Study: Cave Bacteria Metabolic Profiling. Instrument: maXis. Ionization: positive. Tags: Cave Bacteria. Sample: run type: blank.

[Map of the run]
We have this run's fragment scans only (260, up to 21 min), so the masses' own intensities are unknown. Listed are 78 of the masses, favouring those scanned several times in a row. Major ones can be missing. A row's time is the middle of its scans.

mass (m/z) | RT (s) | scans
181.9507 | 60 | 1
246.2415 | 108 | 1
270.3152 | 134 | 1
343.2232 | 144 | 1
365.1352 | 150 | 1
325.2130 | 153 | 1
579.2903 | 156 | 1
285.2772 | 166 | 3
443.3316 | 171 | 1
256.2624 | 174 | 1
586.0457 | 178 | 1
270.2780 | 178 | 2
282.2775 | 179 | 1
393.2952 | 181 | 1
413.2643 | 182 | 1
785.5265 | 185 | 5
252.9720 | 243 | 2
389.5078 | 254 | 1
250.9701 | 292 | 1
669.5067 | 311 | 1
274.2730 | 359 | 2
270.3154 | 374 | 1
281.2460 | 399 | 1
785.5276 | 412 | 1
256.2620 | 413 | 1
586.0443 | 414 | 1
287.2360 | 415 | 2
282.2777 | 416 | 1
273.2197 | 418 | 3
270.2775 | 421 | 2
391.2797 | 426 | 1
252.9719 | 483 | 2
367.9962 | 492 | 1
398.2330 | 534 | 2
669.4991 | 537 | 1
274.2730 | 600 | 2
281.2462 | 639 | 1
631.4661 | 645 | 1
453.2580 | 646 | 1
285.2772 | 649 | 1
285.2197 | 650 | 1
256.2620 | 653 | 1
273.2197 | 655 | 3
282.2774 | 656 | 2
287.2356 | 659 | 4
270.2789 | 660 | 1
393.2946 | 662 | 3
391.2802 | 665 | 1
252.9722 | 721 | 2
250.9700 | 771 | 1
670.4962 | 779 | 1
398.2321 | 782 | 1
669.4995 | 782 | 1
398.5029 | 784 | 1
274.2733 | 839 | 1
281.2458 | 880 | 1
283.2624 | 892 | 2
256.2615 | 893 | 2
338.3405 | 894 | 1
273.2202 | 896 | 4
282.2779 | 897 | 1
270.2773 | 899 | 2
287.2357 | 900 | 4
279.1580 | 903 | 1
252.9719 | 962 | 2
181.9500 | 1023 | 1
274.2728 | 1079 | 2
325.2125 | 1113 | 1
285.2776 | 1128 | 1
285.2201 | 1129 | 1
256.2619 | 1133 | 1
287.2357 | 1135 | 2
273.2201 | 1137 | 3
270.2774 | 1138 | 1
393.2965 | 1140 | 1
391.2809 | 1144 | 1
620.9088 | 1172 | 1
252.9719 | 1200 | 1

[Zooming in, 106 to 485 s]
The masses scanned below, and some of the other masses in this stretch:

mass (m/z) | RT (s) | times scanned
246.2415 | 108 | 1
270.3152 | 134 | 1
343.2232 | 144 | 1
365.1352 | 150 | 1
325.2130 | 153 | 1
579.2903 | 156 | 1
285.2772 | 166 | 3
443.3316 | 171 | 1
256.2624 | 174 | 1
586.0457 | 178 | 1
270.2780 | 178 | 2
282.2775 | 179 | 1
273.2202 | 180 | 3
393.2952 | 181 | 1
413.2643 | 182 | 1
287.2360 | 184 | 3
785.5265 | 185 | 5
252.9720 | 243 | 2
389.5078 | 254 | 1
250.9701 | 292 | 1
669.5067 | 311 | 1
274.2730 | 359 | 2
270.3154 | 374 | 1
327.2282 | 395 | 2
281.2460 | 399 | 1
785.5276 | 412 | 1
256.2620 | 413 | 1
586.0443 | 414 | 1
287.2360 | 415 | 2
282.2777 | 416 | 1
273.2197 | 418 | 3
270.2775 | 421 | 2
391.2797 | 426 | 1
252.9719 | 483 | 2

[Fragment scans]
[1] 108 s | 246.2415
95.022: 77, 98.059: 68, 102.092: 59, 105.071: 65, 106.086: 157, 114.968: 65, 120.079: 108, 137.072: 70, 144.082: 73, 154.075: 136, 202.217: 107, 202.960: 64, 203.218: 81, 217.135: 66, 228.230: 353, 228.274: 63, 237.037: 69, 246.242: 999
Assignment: Tentative composition C14H32NO2+. This scan alone may not settle the call.

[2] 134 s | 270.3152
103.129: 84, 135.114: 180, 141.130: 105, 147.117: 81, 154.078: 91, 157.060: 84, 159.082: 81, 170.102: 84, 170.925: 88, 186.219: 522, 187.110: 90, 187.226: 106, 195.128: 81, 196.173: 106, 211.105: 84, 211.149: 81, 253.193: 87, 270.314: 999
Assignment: Tentative composition C18H40N+. Some main peaks are unassigned, so the spectrum may be mixed.

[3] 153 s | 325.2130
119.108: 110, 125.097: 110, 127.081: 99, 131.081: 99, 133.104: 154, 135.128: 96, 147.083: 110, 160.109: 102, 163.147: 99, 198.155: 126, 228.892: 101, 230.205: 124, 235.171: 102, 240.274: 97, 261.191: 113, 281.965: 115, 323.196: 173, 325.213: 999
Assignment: Composition C20H30NaO2+; not identified further. Another ion of the same compound would help confirm this.

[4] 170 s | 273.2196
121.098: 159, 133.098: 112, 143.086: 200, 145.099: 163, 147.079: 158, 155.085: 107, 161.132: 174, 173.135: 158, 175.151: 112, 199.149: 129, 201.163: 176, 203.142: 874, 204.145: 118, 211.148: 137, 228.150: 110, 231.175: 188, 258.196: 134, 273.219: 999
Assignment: Tentative composition C19H29O+. Confidence 0.87.
Peak formulas, by exact mass: 273.219 = C19H29O+ (precursor); 231.175 = C16H23O+ (C3H6 lost); 211.148 = C16H19+; 203.142 = C14H19O+ (C5H10 lost); 201.163 = C15H21+ (C4H8O lost); 199.149 = C15H19+ (C4H10O lost); 173.135 = C13H17+ (C6H12O lost); 161.132 = C12H17+ (C7H12O lost); 147.079 = C10H11O+ (C9H18 lost); 143.086 = C11H11+ (C8H18O lost)
Candidates for C19H28O [M+H]+, with the chance of each: CC(=O)c1cc2c(cc1C)C(C)(C(C)C)C(C)C2(C)C 8%; CC(=O)c1cc2c(cc1C(C)C)C(C)(C)CCC2(C)C 4%; not listed 88%

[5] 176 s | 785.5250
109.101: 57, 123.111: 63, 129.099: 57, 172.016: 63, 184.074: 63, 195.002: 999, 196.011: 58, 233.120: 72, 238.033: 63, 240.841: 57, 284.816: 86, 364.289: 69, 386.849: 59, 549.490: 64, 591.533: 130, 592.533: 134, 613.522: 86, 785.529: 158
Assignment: Tentative composition C41H79NaO10P+.
Peak formulas, by exact mass: 785.529 = C41H79NaO10P+ (precursor); 233.120 = C14H17O3+; 109.101 = C8H13+

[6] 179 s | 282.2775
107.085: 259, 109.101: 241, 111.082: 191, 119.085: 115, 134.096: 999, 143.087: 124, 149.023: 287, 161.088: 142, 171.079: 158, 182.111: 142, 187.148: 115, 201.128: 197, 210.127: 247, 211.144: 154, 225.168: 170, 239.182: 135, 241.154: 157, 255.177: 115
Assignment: Tentative composition C18H36NO+. This scan alone may not settle the call.

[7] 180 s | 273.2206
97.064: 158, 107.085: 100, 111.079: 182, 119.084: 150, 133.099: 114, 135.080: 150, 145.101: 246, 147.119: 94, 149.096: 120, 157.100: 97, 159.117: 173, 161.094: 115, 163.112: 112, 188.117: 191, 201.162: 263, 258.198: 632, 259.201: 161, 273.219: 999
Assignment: Composition C19H29O+; not identified further. Confidence 0.99.
Peak formulas, by exact mass: 273.219 = C19H29O+ (precursor); 201.162 = C15H21+ (C4H8O lost); 163.112 = C11H15O+ (C8H14 lost); 159.117 = C12H15+ (C7H14O lost); 157.100 = C12H13+ (C7H16O lost); 149.096 = C10H13O+ (C9H16 lost); 145.101 = C11H13+ (C8H16O lost); 135.080 = C9H11O+ (C10H18 lost); 133.099 = C10H13+ (C9H16O lost); 119.084 = C9H11+ (C10H18O lost); 111.079 = C7H11O+ (C12H18 lost); 107.085 = C8H11+ (C11H18O lost); 97.064 = C6H9O+ (C13H20 lost)

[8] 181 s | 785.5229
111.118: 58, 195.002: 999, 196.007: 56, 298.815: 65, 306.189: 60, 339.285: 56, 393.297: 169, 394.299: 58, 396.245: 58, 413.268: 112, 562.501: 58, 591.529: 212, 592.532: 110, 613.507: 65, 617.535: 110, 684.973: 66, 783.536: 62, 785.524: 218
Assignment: Tentative composition C41H79NaO10P+.
Peak formulas, by exact mass: 785.524 = C41H79NaO10P+ (precursor); 111.118 = C8H15+

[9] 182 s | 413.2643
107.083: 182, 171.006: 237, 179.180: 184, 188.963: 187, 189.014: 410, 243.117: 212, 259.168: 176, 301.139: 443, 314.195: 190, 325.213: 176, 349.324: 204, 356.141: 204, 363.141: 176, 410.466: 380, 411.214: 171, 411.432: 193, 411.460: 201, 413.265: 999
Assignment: Composition C24H38NaO4+; not identified further. This scan alone may not settle the call. Some main peaks are unassigned, so the spectrum may be mixed.

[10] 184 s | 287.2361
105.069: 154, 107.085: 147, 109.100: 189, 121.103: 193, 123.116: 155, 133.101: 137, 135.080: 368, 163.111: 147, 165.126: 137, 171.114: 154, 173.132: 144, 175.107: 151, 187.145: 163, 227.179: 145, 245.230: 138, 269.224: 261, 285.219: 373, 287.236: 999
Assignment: Composition C20H31O+; not identified further. Confidence 0.99.
Peak formulas, by exact mass: 287.236 = C20H31O+ (precursor); 269.224 = C20H29+ (H2O lost); 227.179 = C17H23+ (C3H8O lost); 173.132 = C13H17+ (C7H14O lost); 165.126 = C11H17O+ (C9H14 lost); 163.111 = C11H15O+ (C9H16 lost); 135.080 = C9H11O+ (C11H20 lost); 133.101 = C10H13+ (C10H18O lost); 123.116 = C9H15+ (C11H16O lost); 109.100 = C8H13+ (C12H18O lost); 107.085 = C8H11+ (C12H20O lost); 105.069 = C8H9+ (C12H22O lost)

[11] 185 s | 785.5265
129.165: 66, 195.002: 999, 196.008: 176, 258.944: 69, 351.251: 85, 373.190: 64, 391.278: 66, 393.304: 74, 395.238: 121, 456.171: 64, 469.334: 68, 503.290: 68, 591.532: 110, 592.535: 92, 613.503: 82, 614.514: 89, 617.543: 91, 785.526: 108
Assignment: Tentative composition C41H79NaO10P+.
Peak formulas, by exact mass: 785.526 = C41H79NaO10P+ (precursor); 393.304 = C24H41O4+; 129.165 = C9H21+

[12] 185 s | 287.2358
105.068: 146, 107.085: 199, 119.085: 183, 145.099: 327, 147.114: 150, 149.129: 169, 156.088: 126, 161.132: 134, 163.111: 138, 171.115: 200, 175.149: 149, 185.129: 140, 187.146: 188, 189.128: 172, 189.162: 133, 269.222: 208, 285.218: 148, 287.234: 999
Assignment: Tentative composition C20H31O+.

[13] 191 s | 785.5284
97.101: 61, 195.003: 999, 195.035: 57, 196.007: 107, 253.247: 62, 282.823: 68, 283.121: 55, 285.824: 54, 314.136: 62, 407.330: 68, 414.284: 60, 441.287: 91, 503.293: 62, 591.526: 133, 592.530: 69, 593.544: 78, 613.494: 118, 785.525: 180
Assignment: Tentative composition C41H79NaO10P+.
Peak formulas, by exact mass: 785.525 = C41H79NaO10P+ (precursor); 503.293 = C22H48O10P+; 195.003 = C3H9NaO6P+; 97.101 = C7H13+

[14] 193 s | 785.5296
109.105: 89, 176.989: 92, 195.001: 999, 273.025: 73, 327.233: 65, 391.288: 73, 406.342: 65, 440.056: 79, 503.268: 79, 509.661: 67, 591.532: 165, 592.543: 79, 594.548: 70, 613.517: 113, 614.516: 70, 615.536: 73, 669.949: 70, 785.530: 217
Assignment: Tentative composition C41H79NaO10P+.
Peak formulas, by exact mass: 785.530 = C41H79NaO10P+ (precursor); 391.288 = C24H39O4+

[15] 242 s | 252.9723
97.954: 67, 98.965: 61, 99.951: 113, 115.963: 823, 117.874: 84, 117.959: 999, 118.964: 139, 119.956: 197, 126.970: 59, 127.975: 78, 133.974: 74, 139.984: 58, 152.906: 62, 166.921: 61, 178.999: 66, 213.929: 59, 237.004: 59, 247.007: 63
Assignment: Reads as inorganic or metal-containing ion. This scan alone may not settle the call. Confidence 0.77.

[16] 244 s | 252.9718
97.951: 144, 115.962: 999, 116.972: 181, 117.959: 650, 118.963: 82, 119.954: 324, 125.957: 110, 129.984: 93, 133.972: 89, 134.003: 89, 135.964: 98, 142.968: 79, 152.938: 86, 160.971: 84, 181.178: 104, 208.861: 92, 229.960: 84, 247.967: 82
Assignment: Reads as inorganic or metal-containing ion. This scan alone may not settle the call. Confidence 0.69.

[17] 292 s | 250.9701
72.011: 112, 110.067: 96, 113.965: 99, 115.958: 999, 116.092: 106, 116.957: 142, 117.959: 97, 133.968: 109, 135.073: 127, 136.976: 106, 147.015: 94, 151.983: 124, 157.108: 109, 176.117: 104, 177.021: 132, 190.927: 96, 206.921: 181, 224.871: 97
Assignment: Formula candidates: C7H8ClN2O2S2+, score 0.09.

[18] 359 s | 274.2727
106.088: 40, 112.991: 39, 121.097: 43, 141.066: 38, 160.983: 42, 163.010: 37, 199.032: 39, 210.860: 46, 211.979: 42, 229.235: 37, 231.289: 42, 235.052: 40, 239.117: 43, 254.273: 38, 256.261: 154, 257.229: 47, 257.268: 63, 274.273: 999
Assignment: Tentative composition C16H36NO2+.

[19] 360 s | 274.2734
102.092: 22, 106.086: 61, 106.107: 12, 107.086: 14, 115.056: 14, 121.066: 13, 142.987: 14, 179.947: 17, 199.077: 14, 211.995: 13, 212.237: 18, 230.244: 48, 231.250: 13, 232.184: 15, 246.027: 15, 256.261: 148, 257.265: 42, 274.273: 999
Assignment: Ion C16H36NO2+, likely [M+H]+ of C16H35NO2; structure open. Confidence 0.73.
Peak formulas, by exact mass: 274.273 = C16H36NO2+ (precursor); 256.261 = C16H34NO+ (H2O lost); 212.237 = C14H30N+ (C2H6O2 lost); 107.086 = C8H11+; 106.086 = C4H12NO2+ (C12H24 lost); 102.092 = C5H12NO+ (C11H24O lost)
Candidates, with the chance of each: Palmitic acid, CCCCCCCCCCCCCCCC(=O)O as [M+NH4]+ 10%; Lauryldiethanolamine, CCCCCCCCCCCCN(CCO)CCO as [M+H]+ 10%; not listed 80%

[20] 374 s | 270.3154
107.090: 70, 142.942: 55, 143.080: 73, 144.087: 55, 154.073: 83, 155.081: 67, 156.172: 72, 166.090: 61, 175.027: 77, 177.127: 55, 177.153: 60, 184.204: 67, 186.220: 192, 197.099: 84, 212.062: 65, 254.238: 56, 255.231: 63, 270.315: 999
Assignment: Tentative composition C18H40N+.

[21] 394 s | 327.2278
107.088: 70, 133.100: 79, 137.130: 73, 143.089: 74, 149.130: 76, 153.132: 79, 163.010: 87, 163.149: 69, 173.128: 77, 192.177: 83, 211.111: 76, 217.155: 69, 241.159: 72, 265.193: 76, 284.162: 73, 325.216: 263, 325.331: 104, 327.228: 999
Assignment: Tentative composition C20H32NaO2+. Another ion of the same compound would help confirm this.

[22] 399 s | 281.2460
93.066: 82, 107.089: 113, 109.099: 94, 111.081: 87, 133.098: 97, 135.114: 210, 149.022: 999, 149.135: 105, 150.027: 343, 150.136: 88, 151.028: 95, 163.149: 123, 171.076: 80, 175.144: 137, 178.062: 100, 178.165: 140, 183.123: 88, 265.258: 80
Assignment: By mass alone: 163.149 C12H19+.

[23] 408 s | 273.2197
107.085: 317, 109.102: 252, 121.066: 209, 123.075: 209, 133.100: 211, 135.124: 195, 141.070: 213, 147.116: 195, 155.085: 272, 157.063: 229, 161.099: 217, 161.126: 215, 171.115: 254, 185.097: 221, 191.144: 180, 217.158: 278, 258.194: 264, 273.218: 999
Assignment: Tentative composition C19H29O+.

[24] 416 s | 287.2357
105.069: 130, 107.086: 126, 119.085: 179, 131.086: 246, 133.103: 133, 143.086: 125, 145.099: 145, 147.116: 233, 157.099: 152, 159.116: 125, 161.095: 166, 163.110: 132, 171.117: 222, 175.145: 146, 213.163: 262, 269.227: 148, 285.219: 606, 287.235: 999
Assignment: Composition C20H31O+; not identified further. Confidence 1.00.
Peak formulas, by exact mass: 287.235 = C20H31O+ (precursor); 269.227 = C20H29+ (H2O lost); 213.163 = C16H21+ (C4H10O lost); 171.117 = C13H15+ (C7H16O lost); 163.110 = C11H15O+ (C9H16 lost); 161.095 = C11H13O+ (C9H18 lost); 159.116 = C12H15+ (C8H16O lost); 147.116 = C11H15+ (C9H16O lost); 145.099 = C11H13+ (C9H18O lost); 143.086 = C11H11+ (C9H20O lost); 133.103 = C10H13+ (C10H18O lost); 131.086 = C10H11+ (C10H20O lost); 119.085 = C9H11+ (C11H20O lost); 107.086 = C8H11+ (C12H20O lost); 105.069 = C8H9+ (C12H22O lost)

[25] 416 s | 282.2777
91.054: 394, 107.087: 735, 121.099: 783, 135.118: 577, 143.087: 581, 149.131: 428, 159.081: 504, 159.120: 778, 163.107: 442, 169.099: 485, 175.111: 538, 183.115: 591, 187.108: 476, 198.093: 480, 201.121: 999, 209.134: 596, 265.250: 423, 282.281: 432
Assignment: Tentative composition C18H36NO+. This scan alone may not settle the call. Some main peaks are unassigned, so the spectrum may be mixed.

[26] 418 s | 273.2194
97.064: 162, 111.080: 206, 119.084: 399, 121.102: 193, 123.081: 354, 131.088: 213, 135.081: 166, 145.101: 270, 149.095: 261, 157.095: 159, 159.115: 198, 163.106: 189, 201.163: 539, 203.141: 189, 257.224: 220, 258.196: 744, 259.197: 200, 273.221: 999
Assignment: Tentative composition C19H29O+. Confidence 0.87.
Peak formulas, by exact mass: 273.221 = C19H29O+ (precursor); 201.163 = C15H21+ (C4H8O lost); 159.115 = C12H15+ (C7H14O lost); 149.095 = C10H13O+ (C9H16 lost); 145.101 = C11H13+ (C8H16O lost); 135.081 = C9H11O+ (C10H18 lost); 123.081 = C8H11O+ (C11H18 lost); 121.102 = C9H13+ (C10H16O lost); 119.084 = C9H11+ (C10H18O lost); 111.080 = C7H11O+ (C12H18 lost); 97.064 = C6H9O+ (C13H20 lost)

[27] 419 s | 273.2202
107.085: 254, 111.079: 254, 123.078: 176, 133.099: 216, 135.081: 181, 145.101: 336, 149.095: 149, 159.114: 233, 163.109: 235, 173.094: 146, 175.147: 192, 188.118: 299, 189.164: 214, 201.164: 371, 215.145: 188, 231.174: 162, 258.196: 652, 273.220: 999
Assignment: Composition C19H29O+; not identified further. Confidence 0.99.
Peak formulas, by exact mass: 273.220 = C19H29O+ (precursor); 231.174 = C16H23O+ (C3H6 lost); 215.145 = C15H19O+ (C4H10 lost); 201.164 = C15H21+ (C4H8O lost); 189.164 = C14H21+ (C5H8O lost); 175.147 = C13H19+ (C6H10O lost); 149.095 = C10H13O+ (C9H16 lost); 145.101 = C11H13+ (C8H16O lost); 135.081 = C9H11O+ (C10H18 lost); 133.099 = C10H13+ (C9H16O lost); 111.079 = C7H11O+ (C12H18 lost); 107.085 = C8H11+ (C11H18O lost)

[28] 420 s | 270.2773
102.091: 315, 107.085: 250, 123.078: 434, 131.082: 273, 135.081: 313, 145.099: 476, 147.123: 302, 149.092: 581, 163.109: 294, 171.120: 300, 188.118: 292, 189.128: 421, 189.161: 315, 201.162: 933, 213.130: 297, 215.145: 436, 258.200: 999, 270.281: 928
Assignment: Unassigned.

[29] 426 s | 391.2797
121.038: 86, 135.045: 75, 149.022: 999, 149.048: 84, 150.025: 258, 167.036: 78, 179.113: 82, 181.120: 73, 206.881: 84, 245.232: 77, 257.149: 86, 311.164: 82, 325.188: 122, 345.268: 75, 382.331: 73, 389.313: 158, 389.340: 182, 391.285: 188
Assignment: Tentative composition C24H39O4+. This scan alone may not settle the call. Confidence 0.77.
Peak formulas, by exact mass: 391.285 = C24H39O4+ (precursor); 149.022 = C8H5O3+; 135.045 = C8H7O2+

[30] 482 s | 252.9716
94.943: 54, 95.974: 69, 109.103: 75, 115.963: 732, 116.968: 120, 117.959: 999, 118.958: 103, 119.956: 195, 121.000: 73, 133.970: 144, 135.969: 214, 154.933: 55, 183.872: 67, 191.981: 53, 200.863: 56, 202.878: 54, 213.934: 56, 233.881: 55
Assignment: Reads as inorganic or metal-containing ion. This scan alone may not settle the call. Confidence 0.66.

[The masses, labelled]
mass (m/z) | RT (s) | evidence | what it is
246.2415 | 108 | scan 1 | tentatively C14H32NO2+
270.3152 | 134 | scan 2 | tentatively C18H40N+ (the spectrum may be mixed)
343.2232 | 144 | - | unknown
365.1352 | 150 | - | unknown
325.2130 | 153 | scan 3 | probably C20H30NaO2+
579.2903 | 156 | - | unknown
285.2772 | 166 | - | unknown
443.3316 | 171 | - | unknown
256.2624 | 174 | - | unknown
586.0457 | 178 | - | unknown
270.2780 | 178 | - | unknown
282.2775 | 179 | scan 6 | tentatively C18H36NO+
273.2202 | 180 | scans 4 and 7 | tentatively C19H29O+
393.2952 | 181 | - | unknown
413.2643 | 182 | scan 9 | probably C24H38NaO4+ (the spectrum may be mixed)
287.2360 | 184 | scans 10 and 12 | C20H31O+
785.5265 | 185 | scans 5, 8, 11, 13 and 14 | tentatively C41H79NaO10P+
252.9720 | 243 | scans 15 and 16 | probably an inorganic or metal-containing ion
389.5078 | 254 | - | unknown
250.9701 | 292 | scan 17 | unknown
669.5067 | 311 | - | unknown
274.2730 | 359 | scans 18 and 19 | probably C16H35NO2 [M+H]+
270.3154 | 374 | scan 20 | tentatively C18H40N+
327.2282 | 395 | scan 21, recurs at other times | tentatively C20H32NaO2+ (perhaps background, or a peak's tail)
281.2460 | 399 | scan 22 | unknown
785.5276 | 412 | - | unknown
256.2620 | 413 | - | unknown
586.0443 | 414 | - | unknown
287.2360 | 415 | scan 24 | C20H31O+
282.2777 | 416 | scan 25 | tentatively C18H36NO+ (the spectrum may be mixed)
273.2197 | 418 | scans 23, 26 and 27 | tentatively C19H29O+
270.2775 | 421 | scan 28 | unknown
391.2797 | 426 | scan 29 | tentatively C24H39O4+
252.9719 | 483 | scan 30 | probably an inorganic or metal-containing ion